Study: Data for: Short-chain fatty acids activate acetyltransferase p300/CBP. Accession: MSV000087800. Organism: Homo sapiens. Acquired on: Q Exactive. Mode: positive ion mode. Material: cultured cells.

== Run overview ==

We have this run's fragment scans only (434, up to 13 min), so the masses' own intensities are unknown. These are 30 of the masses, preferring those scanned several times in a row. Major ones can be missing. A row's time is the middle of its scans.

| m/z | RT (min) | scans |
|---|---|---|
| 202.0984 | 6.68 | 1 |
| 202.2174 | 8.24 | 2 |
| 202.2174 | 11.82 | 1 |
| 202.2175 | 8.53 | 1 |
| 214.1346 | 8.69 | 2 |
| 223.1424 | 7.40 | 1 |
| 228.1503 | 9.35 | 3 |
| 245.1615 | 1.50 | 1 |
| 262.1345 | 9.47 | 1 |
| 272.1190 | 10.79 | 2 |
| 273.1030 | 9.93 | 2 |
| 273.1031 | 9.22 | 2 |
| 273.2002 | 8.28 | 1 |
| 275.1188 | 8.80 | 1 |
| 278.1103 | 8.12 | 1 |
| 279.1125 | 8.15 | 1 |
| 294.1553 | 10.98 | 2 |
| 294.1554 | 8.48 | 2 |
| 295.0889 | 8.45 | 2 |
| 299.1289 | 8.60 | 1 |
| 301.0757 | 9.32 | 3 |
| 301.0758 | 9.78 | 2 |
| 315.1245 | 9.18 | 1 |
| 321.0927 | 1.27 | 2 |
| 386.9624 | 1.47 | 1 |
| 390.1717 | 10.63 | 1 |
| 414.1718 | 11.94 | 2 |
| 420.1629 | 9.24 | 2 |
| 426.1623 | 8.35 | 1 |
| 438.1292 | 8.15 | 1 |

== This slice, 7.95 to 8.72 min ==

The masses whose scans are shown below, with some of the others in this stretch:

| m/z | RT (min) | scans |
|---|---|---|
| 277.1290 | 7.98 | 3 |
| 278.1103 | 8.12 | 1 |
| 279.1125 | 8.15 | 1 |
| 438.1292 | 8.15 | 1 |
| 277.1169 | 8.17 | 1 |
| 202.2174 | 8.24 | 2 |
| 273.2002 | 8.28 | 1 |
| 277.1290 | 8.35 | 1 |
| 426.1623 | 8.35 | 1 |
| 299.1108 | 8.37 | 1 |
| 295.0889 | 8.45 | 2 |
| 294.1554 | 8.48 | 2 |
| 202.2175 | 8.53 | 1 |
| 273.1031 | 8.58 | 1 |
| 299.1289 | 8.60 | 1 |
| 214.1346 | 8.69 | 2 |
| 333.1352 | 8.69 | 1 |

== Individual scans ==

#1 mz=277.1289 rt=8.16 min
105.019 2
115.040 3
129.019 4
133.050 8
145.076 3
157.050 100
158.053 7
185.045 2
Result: C12H20O7, seen as [M+H]+. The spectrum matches Triethyl citrate, CCOC(=O)CC(O)(CC(=O)OCC)C(=O)OCC (MSI level 2). Compound class: Carboxylic acids and derivatives.
Fragment ions: 105.019 C3H5O4+ (C9H16O3 lost); 115.040 C5H7O3+ (C7H14O4 lost); 129.019 C5H5O4+ (C7H16O3 lost)

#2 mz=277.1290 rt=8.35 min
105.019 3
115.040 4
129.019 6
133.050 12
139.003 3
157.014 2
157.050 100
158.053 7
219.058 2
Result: Neutral formula C12H20O7 ([M+H]+); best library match Triethyl citrate, SMILES CCOC(=O)CC(O)(CC(=O)OCC)C(=O)OCC. Regioisomers cannot be ruled out by MS2. Class: Organic acids and derivatives / Carboxylic acids and derivatives.
Fragment ions: 105.019 C3H5O4+ (C9H16O3 lost); 115.040 C5H7O3+ (C7H14O4 lost); 129.019 C5H5O4+ (C7H16O3 lost)

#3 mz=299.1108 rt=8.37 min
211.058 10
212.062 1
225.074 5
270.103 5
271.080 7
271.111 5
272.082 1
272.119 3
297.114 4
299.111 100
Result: Best structure, with high confidence: Triethyl citrate, CCOC(=O)CC(O)(CC(=O)OCC)C(=O)OCC (C12H20O7, [M+Na]+).
Structure candidates for C12H20O7 [M+Na]+, most likely first: 0.95 Triethyl citrate, CCOC(=O)CC(O)(CC(=O)OCC)C(=O)OCC; 0.05 other
Fragment ions: 211.058 C8H12NaO5+ (C4H8O2 lost); 225.074 C9H14NaO5+ (C3H6O2 lost); 271.080 C10H16NaO7+ (C2H4 lost); 299.111 precursor

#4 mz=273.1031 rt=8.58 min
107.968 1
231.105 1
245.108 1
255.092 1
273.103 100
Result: Likely formula C18H12N2O ([M+H]+, ion C18H13N2O+). A better scan would help confirm this.
Structure candidates for C18H12N2O [M+H]+, most likely first: 0.24 3-(quinolin-2-ylmethylidene)-1H-indol-2-one, O=C1Nc2ccccc2C1=Cc1ccc2ccccc2n1; 0.76 other
Fragment ions: 231.105 C17H13N+•; 245.108 C17H13N2+ (CO lost); 255.092 C18H11N2+ (H2O lost); 273.103 precursor

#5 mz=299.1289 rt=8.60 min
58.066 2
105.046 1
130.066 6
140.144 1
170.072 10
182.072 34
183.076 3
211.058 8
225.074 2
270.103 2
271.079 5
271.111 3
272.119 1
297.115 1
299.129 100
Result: Ion formula probably C19H15N4+.
Fragment ions: 130.066 C9H8N+ (C10H7N3 lost); 170.072 C10H8N3+ (C9H7N lost); 182.072 C11H8N3+ (C8H7N lost); 272.119 C18H14N3+ (HCN lost); 299.129 precursor

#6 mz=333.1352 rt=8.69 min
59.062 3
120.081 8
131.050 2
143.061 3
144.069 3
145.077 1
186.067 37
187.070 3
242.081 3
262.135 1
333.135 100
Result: Fragments with one fitting formula: 143.061 C9H7N2+, 120.081 C8H10N+. Often a marker: 120.081 (phenylalanine immonium); isomers are possible. Formula candidates: C19H17N4O2+ 0.36.

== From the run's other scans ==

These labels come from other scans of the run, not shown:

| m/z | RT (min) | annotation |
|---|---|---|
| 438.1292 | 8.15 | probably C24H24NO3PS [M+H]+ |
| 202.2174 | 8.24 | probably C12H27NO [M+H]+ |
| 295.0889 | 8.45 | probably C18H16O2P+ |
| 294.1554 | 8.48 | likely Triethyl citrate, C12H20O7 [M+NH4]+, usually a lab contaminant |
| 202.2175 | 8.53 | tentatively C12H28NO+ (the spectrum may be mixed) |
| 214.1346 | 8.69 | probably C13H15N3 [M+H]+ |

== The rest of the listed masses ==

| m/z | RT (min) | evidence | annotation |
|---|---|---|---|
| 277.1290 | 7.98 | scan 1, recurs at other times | putatively Triethyl citrate, C12H20O7 [M+H]+, usually a lab contaminant (perhaps background, or a peak's tail) |
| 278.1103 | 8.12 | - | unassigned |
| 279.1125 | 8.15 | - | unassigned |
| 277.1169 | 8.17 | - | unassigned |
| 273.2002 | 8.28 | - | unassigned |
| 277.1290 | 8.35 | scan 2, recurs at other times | putatively Triethyl citrate, C12H20O7 [M+H]+, usually a lab contaminant (perhaps background, or a peak's tail) |
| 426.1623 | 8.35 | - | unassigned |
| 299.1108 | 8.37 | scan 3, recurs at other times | Triethyl citrate, C12H20O7 [M+Na]+, usually a lab contaminant (perhaps background, or a peak's tail) |
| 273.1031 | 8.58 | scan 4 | probably C18H12N2O [M+H]+ |
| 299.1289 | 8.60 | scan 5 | tentatively C19H15N4+ |
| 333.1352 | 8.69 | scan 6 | unassigned |